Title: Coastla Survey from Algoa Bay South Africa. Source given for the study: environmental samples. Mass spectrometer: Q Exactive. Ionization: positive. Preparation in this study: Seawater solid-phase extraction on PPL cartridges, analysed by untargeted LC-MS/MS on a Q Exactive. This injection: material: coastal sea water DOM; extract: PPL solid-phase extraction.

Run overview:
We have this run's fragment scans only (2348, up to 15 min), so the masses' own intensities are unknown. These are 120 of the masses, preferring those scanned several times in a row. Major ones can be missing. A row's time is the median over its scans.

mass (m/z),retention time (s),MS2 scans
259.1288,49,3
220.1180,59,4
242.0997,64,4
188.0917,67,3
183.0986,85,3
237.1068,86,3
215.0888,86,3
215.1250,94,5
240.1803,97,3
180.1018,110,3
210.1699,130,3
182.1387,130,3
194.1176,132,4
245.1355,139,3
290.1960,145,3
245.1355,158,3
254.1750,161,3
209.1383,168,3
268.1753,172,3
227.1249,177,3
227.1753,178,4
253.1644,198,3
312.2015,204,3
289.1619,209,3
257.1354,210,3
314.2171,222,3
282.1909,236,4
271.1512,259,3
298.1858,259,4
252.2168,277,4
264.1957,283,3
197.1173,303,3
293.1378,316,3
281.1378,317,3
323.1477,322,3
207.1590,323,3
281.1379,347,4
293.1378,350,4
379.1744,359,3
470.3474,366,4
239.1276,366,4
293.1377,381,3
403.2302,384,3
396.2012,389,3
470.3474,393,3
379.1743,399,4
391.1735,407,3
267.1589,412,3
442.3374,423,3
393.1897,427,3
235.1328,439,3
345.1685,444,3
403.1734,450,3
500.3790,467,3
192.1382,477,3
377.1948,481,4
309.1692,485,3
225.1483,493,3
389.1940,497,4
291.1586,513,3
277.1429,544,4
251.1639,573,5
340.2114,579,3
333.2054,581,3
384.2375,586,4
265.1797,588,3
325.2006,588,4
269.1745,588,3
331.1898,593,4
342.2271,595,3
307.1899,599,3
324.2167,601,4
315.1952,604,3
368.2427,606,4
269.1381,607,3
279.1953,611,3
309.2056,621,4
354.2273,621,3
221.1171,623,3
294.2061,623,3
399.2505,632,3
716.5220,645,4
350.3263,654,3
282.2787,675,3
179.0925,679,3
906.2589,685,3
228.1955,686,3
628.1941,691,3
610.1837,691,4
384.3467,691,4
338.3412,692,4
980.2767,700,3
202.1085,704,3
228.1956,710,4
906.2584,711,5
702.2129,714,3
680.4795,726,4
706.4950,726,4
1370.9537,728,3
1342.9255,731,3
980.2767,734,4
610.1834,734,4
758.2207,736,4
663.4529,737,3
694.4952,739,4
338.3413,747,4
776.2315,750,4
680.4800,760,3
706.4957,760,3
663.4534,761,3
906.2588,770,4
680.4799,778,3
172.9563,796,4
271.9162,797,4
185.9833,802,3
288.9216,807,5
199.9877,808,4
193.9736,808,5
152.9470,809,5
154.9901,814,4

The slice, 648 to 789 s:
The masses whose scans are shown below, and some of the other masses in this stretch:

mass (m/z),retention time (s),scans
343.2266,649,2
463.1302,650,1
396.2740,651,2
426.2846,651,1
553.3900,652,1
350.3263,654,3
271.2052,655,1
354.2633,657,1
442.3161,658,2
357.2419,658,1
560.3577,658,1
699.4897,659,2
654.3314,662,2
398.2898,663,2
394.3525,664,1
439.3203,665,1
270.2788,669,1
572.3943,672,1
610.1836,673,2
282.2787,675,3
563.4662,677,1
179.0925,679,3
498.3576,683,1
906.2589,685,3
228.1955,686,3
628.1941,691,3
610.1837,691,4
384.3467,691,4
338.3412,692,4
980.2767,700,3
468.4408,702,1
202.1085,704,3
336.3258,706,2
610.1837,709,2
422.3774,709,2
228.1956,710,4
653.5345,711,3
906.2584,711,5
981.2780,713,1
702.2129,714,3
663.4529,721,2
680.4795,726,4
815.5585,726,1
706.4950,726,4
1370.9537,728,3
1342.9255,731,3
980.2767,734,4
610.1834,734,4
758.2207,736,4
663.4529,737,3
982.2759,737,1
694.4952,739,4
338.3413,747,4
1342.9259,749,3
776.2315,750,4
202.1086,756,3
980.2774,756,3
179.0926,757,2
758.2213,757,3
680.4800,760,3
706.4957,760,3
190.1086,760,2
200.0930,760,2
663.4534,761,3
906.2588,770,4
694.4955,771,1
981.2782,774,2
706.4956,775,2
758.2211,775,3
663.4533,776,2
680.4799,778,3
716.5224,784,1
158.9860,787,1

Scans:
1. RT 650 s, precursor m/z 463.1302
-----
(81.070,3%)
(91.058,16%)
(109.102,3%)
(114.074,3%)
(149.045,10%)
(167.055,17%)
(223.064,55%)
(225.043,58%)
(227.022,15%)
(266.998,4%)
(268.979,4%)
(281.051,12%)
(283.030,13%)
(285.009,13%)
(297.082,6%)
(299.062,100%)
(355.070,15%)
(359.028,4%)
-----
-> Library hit: c1cc2c(c(S(=O)(=O)N3C(C)CN(c4ccc(OC(F)(F)F)cc4)CC3C)c1)CC(C(=O)O)C2; C23H25F3N2O5S; [M+H-2H2O]+.
Assigned peaks: m/z 91.058 C4H11S+ | m/z 281.051 C16H11NO2S+• | m/z 283.030 C15H9NO3S+• | m/z 297.082 C20H10FN2+ | m/z 299.062 C16H13NO3S+• | m/z 355.070 C19H10F3N2O2+

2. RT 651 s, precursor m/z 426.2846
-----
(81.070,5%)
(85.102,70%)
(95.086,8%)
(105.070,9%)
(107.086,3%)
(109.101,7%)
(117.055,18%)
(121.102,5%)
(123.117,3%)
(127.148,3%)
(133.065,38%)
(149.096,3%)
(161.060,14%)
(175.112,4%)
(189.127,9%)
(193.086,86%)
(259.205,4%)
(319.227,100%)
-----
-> Ion C23H40NO6+, likely [M+NH4]+ of C23H36O6; structure open. Estimated probability 0.92.
Assigned peaks: m/z 81.070 C6H9+ | m/z 85.102 C6H13+ | m/z 95.086 C7H11+ | m/z 105.070 C8H9+ | m/z 109.101 C8H13+ | m/z 117.055 C5H9O3+ | m/z 121.102 C9H13+ | m/z 133.065 C9H9O+ | m/z 161.060 C10H9O2+ | m/z 189.127 C13H17O+ | m/z 193.086 C11H13O3+ | m/z 319.227 C20H31O3+

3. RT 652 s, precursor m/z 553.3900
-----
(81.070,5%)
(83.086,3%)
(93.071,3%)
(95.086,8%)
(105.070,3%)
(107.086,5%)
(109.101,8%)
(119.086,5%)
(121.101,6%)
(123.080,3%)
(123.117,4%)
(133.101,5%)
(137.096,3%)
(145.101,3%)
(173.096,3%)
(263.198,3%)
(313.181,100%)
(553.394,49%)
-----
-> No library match. Ranked ion formulas (unconfirmed): C35H53O5+, score 0.35. Fragments with one fitting formula: 121.101 C9H13+, 109.101 C8H13+, 107.086 C8H11+, 95.086 C7H11+.

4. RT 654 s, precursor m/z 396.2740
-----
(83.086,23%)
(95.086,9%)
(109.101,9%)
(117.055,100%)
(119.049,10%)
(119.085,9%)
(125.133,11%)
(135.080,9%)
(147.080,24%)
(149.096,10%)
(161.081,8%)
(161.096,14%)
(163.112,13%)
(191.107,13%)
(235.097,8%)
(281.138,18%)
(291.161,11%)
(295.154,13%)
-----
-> Ion C22H38NO5+, likely [M+NH4]+ of C22H34O5; structure open. Estimated probability 0.98.
Assigned peaks: m/z 83.086 C6H11+ | m/z 95.086 C7H11+ | m/z 109.101 C8H13+ | m/z 117.055 C5H9O3+ | m/z 119.049 C8H7O+ | m/z 119.085 C9H11+ | m/z 125.133 C9H17+ | m/z 135.080 C9H11O+ | m/z 147.080 C10H11O+ | m/z 149.096 C10H13O+ | m/z 161.081 C7H13O4+ | m/z 161.096 C11H13O+ | m/z 163.112 C11H15O+ | m/z 191.107 C12H15O2+ | m/z 281.138 C15H21O5+ | m/z 295.154 C16H23O5+

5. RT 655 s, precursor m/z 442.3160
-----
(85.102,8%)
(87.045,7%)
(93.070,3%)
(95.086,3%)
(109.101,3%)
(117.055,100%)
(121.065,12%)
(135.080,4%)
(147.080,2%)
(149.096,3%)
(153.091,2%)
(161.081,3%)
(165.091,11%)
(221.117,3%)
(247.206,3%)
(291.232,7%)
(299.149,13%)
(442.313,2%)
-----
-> Tentatively CCCCCCCCCc1ccc(OCCOCCOCCOCC(=O)OC)cc1 or a related isomer (C24H40O6, [M+NH4]+). Estimated probability 0.52.
Assigned peaks: m/z 85.102 C6H13+ | m/z 87.045 C4H7O2+ | m/z 117.055 C5H9O3+ | m/z 121.065 C8H9O+ | m/z 135.080 C9H11O+ | m/z 165.091 C10H13O2+ | m/z 291.232 C19H31O2+ | m/z 299.149 C15H23O6+ | m/z 442.313 precursor
Structure candidates for C24H40O6 [M+NH4]+, most likely first: 0.43 CCCCCCCCCc1ccc(OCCOCCOCCOCC(=O)OC)cc1 | 0.04 CCCCCCC(C)(C)c1ccc(OCCOCCOCCOCC(=O)OC)cc1 (in silico) | 0.53 not listed

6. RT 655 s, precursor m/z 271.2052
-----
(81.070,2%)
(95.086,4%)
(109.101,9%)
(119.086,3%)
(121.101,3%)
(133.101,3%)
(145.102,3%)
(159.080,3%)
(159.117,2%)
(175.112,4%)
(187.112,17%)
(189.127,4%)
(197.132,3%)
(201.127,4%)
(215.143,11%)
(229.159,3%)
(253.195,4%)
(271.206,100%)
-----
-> Ion formula C19H27O+; adduct and structure open. Estimated probability 1.00.
Assigned peaks: m/z 81.070 C6H9+ | m/z 95.086 C7H11+ | m/z 109.101 C8H13+ | m/z 119.086 C9H11+ | m/z 121.101 C9H13+ | m/z 145.102 C11H13+ | m/z 159.080 C11H11O+ | m/z 159.117 C12H15+ | m/z 175.112 C12H15O+ (C7H12 lost) | m/z 187.112 C13H15O+ (C6H12 lost) | m/z 189.127 C13H17O+ (C6H10 lost) | m/z 197.132 C15H17+ (C4H10O lost) | m/z 201.127 C14H17O+ (C5H10 lost) | m/z 215.143 C15H19O+ (C4H8 lost) | m/z 229.159 C16H21O+ (C3H6 lost) | m/z 271.206 precursor

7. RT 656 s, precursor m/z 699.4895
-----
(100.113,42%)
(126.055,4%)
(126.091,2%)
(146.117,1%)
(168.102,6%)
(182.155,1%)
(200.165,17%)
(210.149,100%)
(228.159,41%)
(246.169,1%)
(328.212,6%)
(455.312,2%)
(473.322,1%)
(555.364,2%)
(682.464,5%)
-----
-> [M+NH4]+, C36H63N3O9, CCC(C)C1C(=O)OC(C(C)C)C(=O)N(C)C(C(C)CC)C(=O)OC(C(C)C)C(=O)N(C)C(C(C)CC)C(=O)OC(C(C)C)C(=O)N1C, Enniatin A [level 2] Stereochemistry is not determined.
Assigned peaks: m/z 100.113 C6H14N+ | m/z 126.091 C7H12NO+ | m/z 182.155 C11H20NO+ | m/z 200.165 C11H22NO2+ | m/z 210.149 C12H20NO2+ | m/z 228.159 C12H22NO3+ | m/z 328.212 C17H30NO5+ | m/z 455.312 C24H43N2O6+ | m/z 555.364 C29H51N2O8+ | m/z 682.464 C36H64N3O9+ (NH3 lost)

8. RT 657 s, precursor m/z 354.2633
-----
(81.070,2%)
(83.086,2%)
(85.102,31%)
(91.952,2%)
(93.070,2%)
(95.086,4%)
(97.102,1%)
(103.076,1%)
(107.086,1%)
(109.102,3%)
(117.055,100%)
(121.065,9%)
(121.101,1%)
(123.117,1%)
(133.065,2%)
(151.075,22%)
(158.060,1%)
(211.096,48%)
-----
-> Ion formula C20H36NO4+; adduct and structure open. Estimated probability 1.00.
Assigned peaks: m/z 85.102 C6H13+ | m/z 117.055 C5H9O3+ | m/z 121.065 C8H9O+ | m/z 151.075 C9H11O2+ | m/z 211.096 C11H15O4+

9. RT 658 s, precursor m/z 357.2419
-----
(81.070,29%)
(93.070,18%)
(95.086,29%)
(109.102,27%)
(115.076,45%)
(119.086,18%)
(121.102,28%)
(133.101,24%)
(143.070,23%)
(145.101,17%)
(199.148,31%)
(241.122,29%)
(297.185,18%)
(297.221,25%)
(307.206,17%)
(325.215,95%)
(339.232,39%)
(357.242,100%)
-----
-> Ion formula C23H33O3+; adduct and structure open. Estimated probability 1.00.
Assigned peaks: m/z 81.070 C6H9+ | m/z 93.070 C7H9+ | m/z 95.086 C7H11+ | m/z 109.102 C8H13+ | m/z 115.076 C6H11O2+ | m/z 119.086 C9H11+ | m/z 121.102 C9H13+ | m/z 143.070 C7H11O3+ | m/z 145.101 C11H13+ | m/z 199.148 C15H19+ | m/z 241.122 C16H17O2+ | m/z 297.185 C20H25O2+ (C3H8O lost) | m/z 307.206 C22H27O+ | m/z 339.232 C23H31O2+ (H2O lost) | m/z 357.242 precursor
Structure candidates for C23H36O5 [M+H-2H2O]+, most likely first: 0.16 Viprostol, C=CC(O)(CC=CC1C(O)CC(=O)C1CC=CCCCC(=O)OC)CCCC | 0.08 CCCCCC(C)(C=CC#CC=CC=CC(O)C(O)CCCC(=O)OC)OC | 0.76 not listed

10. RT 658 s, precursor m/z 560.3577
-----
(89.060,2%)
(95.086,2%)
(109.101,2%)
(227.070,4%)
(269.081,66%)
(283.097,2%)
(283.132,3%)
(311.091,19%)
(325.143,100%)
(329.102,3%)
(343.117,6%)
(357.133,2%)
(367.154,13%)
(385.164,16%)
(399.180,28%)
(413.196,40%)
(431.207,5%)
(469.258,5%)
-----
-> Ion C32H50NO7+, likely [M+NH4]+ of C32H46O7; structure open. Some main peaks are unassigned, so the spectrum may be mixed.

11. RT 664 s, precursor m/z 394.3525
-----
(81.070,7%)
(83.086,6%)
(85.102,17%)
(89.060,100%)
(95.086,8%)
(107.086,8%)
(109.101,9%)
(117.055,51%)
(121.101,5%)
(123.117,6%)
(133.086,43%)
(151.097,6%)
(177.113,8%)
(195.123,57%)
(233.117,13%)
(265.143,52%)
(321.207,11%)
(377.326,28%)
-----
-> Ion C21H48NO5+, likely [M+NH4]+ of C21H44O5; structure open. Estimated probability 0.93.
Assigned peaks: m/z 81.070 C6H9+ | m/z 83.086 C6H11+ | m/z 85.102 C6H13+ | m/z 95.086 C7H11+ | m/z 107.086 C8H11+ | m/z 109.101 C8H13+ | m/z 117.055 C5H9O3+ | m/z 121.101 C9H13+ | m/z 123.117 C9H15+ | m/z 151.097 C6H15O4+ | m/z 195.123 C8H19O5+ | m/z 377.326 C21H45O5+ (NH3 lost)
Structure candidates for C21H44O5 [M+NH4]+, most likely first: 0.27 2-[2-[2-(2-tridecoxyethoxy)ethoxy]ethoxy]ethanol, CCCCCCCCCCCCCOCCOCCOCCOCCO | 0.73 not listed

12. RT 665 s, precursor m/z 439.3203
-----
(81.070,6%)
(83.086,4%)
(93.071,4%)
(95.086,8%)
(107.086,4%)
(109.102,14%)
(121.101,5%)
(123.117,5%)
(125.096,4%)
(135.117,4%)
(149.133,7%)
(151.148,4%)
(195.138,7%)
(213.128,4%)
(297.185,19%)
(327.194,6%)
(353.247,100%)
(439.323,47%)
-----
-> Ion formula C29H43O3+; adduct and structure open. Estimated probability 0.97.
Assigned peaks: m/z 81.070 C6H9+ | m/z 95.086 C7H11+ | m/z 107.086 C8H11+ | m/z 109.102 C8H13+ | m/z 121.101 C9H13+ | m/z 123.117 C9H15+ | m/z 149.133 C11H17+ | m/z 195.138 C12H19O2+ | m/z 213.128 C15H17O+ | m/z 297.185 C20H25O2+ | m/z 353.247 C24H33O2+ (C5H10O lost) | m/z 439.323 precursor

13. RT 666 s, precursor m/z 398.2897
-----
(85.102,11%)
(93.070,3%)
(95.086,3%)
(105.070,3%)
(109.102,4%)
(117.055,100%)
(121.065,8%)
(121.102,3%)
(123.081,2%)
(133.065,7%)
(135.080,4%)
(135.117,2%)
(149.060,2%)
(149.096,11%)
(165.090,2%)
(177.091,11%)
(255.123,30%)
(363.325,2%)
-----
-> Ion C22H40NO5+, likely [M+NH4]+ of C22H36O5; structure open. Estimated probability 0.99.
Assigned peaks: m/z 85.102 C6H13+ | m/z 117.055 C5H9O3+ | m/z 121.065 C8H9O+ | m/z 133.065 C9H9O+ | m/z 135.080 C9H11O+ | m/z 149.096 C10H13O+ | m/z 177.091 C11H13O2+ | m/z 255.123 C13H19O5+

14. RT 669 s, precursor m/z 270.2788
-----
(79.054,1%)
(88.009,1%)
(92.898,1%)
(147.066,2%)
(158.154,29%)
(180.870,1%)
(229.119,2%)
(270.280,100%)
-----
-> Ion formula C17H36NO+; adduct and structure open. Estimated probability 1.00.
Assigned peaks: m/z 158.154 C9H20NO+ | m/z 270.280 precursor
Structure candidates for C17H35NO [M+H]+, most likely first: 0.21 N-octylnonanamide, CCCCCCCCNC(=O)CCCCCCCC | 0.79 not listed

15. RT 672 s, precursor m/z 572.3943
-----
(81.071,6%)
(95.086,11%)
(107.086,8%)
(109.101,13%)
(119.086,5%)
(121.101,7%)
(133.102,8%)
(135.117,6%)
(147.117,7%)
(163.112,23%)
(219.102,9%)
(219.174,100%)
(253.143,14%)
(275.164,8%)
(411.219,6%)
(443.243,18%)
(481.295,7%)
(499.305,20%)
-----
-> Ion formula C34H54NO6+; adduct and structure open. Estimated probability 0.96.
Assigned peaks: m/z 81.071 C6H9+ | m/z 95.086 C7H11+ | m/z 107.086 C8H11+ | m/z 109.101 C8H13+ | m/z 119.086 C9H11+ | m/z 121.101 C9H13+ | m/z 135.117 C10H15+ | m/z 147.117 C11H15+ | m/z 163.112 C11H15O+ | m/z 219.102 C13H15O3+ | m/z 219.174 C15H23O+ | m/z 253.143 C14H21O4+ | m/z 275.164 C17H23O3+ | m/z 443.243 C26H35O6+ | m/z 499.305 C30H43O6+ (C4H11N lost)

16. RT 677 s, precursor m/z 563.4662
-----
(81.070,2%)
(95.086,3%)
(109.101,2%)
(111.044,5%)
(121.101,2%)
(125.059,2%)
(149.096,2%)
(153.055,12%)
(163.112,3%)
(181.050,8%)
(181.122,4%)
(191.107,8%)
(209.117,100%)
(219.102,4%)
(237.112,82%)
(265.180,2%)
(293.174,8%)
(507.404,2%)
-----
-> Ion formula C35H63O5+; adduct and structure open. Estimated probability 0.98.
Assigned peaks: m/z 111.044 C6H7O2+ | m/z 153.055 C8H9O3+ | m/z 181.050 C9H9O4+ | m/z 191.107 C12H15O2+ | m/z 209.117 C12H17O3+ | m/z 237.112 C13H17O4+ | m/z 293.174 C17H25O4+

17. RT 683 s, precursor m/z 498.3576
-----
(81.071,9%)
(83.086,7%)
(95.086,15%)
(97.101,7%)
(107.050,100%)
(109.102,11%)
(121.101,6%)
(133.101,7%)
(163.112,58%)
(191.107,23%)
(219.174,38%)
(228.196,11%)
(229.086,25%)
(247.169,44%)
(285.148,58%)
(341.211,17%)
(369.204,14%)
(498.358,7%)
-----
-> Ion formula C31H48NO4+; adduct and structure open. Estimated probability 0.99.
Assigned peaks: m/z 81.071 C6H9+ | m/z 83.086 C6H11+ | m/z 95.086 C7H11+ | m/z 97.101 C7H13+ | m/z 107.050 C7H7O+ | m/z 109.102 C8H13+ | m/z 121.101 C9H13+ | m/z 163.112 C11H15O+ | m/z 191.107 C12H15O2+ | m/z 219.174 C15H23O+ | m/z 228.196 C13H26NO2+ | m/z 229.086 C14H13O3+ | m/z 247.169 C16H23O2+ | m/z 285.148 C18H21O3+ | m/z 341.211 C22H29O3+ | m/z 498.358 precursor

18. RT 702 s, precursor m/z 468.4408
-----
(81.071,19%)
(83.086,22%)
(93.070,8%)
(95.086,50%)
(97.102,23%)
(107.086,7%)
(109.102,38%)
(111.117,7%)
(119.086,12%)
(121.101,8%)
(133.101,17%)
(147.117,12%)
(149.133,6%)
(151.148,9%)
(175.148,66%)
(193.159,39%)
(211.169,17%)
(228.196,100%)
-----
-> Ion formula probably C29H58NO3+. The call may need more than this one scan. Estimated probability 0.72.
Assigned peaks: m/z 81.071 C6H9+ | m/z 83.086 C6H11+ | m/z 93.070 C7H9+ | m/z 95.086 C7H11+ | m/z 97.102 C7H13+ | m/z 107.086 C8H11+ | m/z 109.102 C8H13+ | m/z 111.117 C8H15+ | m/z 119.086 C9H11+ | m/z 121.101 C9H13+ | m/z 147.117 C11H15+ | m/z 149.133 C11H17+ | m/z 151.148 C11H19+ | m/z 175.148 C13H19+ | m/z 193.159 C13H21O+ | m/z 211.169 C13H23O2+ | m/z 228.196 C13H26NO2+
Structure candidates for C29H57NO3 [M+H]+, most likely first: 0.31 CCCCCCCCCCCCCCCCCC(=O)OCCN1C(C)(C)CC(O)CC1(C)C | 0.69 not listed

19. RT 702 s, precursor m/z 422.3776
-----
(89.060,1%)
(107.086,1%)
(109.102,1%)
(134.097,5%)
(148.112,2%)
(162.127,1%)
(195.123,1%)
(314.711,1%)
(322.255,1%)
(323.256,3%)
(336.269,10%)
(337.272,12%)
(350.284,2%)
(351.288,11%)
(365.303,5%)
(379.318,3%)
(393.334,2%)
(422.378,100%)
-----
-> Ion formula probably C30H48N+.

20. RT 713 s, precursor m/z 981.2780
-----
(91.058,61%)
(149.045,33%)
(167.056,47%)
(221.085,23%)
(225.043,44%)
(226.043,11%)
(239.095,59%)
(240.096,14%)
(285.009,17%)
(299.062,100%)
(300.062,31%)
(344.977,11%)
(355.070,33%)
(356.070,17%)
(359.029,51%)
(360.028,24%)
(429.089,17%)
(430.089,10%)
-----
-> Reads as siloxane background ion. Estimated probability 0.95.

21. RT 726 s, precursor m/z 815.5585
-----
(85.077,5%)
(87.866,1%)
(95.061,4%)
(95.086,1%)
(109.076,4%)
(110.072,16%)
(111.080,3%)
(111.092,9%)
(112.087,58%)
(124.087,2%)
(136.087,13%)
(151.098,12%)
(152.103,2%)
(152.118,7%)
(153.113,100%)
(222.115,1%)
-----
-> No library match. Formula: undetermined. Fragments with one fitting formula: 153.113 C7H13N4+, 152.118 C8H14N3+, 136.087 C7H10N3+, 112.087 C5H10N3+, 111.092 C6H11N2+, 110.072 C5H8N3+, 85.077 C4H9N2+.

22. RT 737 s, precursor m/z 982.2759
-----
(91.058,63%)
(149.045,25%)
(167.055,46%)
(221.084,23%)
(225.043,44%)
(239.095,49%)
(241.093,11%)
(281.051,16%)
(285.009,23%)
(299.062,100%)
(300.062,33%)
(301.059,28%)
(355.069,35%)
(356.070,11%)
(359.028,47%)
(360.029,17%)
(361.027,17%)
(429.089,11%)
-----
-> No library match. Formula: undetermined. Fragments with one fitting formula: 149.045 C5H9O5+.

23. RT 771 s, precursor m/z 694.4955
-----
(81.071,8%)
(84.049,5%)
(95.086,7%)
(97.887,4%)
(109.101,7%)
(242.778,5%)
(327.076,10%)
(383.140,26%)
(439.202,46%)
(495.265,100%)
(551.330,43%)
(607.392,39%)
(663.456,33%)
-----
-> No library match. Formula: undetermined. Mass differences fit CH5N to 663.456. Fragments with one fitting formula: 109.101 C8H13+, 95.086 C7H11+, 81.071 C6H9+.

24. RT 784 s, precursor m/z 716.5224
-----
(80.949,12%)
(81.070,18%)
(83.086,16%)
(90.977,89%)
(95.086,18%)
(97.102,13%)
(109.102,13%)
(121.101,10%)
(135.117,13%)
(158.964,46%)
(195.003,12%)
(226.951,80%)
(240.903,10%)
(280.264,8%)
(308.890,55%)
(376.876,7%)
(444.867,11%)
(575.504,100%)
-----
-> Level 3: PE 34:2 | C39H74NO8P | [M+H]+.
Assigned peaks: m/z 81.070 C6H9+ | m/z 83.086 C6H11+ | m/z 95.086 C7H11+ | m/z 97.102 C7H13+ | m/z 109.102 C8H13+ | m/z 121.101 C9H13+ | m/z 135.117 C10H15+ | m/z 280.264 C18H34NO+ | m/z 575.504 C37H67O4+

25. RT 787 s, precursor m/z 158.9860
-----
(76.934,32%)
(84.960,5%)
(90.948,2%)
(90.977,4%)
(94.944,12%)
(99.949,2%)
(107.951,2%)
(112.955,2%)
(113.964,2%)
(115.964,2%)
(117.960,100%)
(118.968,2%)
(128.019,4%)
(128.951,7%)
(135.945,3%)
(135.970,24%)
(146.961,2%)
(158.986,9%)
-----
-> Reads as inorganic or metal-containing ion. Estimated probability 0.80.

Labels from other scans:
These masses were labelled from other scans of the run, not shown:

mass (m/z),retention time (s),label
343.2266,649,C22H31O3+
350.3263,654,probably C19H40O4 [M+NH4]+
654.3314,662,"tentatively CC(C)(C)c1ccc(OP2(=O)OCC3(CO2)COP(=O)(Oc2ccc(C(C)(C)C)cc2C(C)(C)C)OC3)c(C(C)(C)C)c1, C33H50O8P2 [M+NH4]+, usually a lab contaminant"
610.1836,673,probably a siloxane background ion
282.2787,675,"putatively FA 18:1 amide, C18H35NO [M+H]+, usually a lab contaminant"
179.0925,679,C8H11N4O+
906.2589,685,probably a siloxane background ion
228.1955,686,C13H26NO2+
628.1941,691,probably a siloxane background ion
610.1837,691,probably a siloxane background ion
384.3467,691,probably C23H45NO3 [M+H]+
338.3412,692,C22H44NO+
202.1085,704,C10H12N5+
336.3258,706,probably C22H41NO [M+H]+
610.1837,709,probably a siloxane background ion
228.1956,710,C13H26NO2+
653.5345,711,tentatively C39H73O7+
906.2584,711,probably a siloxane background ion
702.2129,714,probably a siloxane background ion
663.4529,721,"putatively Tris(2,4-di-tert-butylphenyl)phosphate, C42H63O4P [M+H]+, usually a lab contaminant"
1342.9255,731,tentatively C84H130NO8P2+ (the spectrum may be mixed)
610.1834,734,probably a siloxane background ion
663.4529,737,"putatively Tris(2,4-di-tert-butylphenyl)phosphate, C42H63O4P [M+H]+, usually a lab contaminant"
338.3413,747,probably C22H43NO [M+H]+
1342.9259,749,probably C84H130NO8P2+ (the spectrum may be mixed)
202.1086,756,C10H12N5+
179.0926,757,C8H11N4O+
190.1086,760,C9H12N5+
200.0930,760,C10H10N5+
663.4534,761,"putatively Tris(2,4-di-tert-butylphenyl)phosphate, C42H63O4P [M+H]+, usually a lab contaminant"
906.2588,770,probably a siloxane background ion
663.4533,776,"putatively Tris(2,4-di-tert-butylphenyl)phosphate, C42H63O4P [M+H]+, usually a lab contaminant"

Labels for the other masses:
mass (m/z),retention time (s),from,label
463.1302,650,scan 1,"putatively CC1CN(c2ccc(OC(F)(F)F)cc2)CC(C)N1S(=O)(=O)c1cccc2c1CC(C(=O)O)C2, C23H25F3N2O5S [M+H-2H2O]+"
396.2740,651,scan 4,probably C22H34O5 [M+NH4]+
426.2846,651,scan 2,probably C23H36O6 [M+NH4]+
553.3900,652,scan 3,unknown
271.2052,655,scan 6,C19H27O+
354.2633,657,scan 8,C20H36NO4+
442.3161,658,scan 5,"tentatively CCCCCCCCCc1ccc(OCCOCCOCCOCC(=O)OC)cc1 or an isomer, C24H40O6 [M+NH4]+, usually a lab contaminant"
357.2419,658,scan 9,C23H33O3+
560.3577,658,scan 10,probably C32H46O7 [M+NH4]+ (the spectrum may be mixed)
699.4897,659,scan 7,"putatively Enniatin A or an isomer, C36H63N3O9 [M+NH4]+"
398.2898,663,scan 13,probably C22H36O5 [M+NH4]+
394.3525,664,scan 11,probably C21H44O5 [M+NH4]+
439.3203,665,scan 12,C29H43O3+
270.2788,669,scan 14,C17H36NO+
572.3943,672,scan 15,C34H54NO6+
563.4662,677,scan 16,C35H63O5+
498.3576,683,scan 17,C31H48NO4+
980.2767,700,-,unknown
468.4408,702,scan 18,tentatively C29H58NO3+
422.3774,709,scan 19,tentatively C30H48N+
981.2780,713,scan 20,probably a siloxane background ion
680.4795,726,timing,"probably [M+NH4]+ of the molecule that gives 663.4529 (putatively Tris(2,4-di-tert-butylphenyl)phosphate), usually a lab contaminant"
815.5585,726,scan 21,unknown
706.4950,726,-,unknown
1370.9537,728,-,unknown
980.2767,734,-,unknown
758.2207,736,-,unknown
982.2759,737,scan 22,unknown
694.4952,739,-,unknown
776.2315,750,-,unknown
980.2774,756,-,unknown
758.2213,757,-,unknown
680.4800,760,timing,"probably [M+NH4]+ of the molecule that gives 663.4534 (putatively Tris(2,4-di-tert-butylphenyl)phosphate), usually a lab contaminant"
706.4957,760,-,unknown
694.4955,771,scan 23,unknown
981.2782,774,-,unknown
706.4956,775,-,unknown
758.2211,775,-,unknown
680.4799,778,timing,"probably [M+NH4]+ of the molecule that gives 663.4533 (putatively Tris(2,4-di-tert-butylphenyl)phosphate), usually a lab contaminant"
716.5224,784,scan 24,"PE 34:2, C39H74NO8P [M+H]+"
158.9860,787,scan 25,probably an inorganic or metal-containing ion

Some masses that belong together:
- At 721 s, 2 masses probably come from one molecule, putatively Tris(2,4-di-tert-butylphenyl)phosphate (C42H63O4P), usually a lab contaminant: 663.4529 [M+H]+ and 680.4795 [M+NH4]+.
- At 761 s, 2 masses probably come from one molecule, putatively Tris(2,4-di-tert-butylphenyl)phosphate (C42H63O4P), usually a lab contaminant: 663.4534 [M+H]+ and 680.4800 [M+NH4]+.
- At 776 s, 2 masses probably come from one molecule, putatively Tris(2,4-di-tert-butylphenyl)phosphate (C42H63O4P), usually a lab contaminant: 663.4533 [M+H]+ and 680.4799 [M+NH4]+.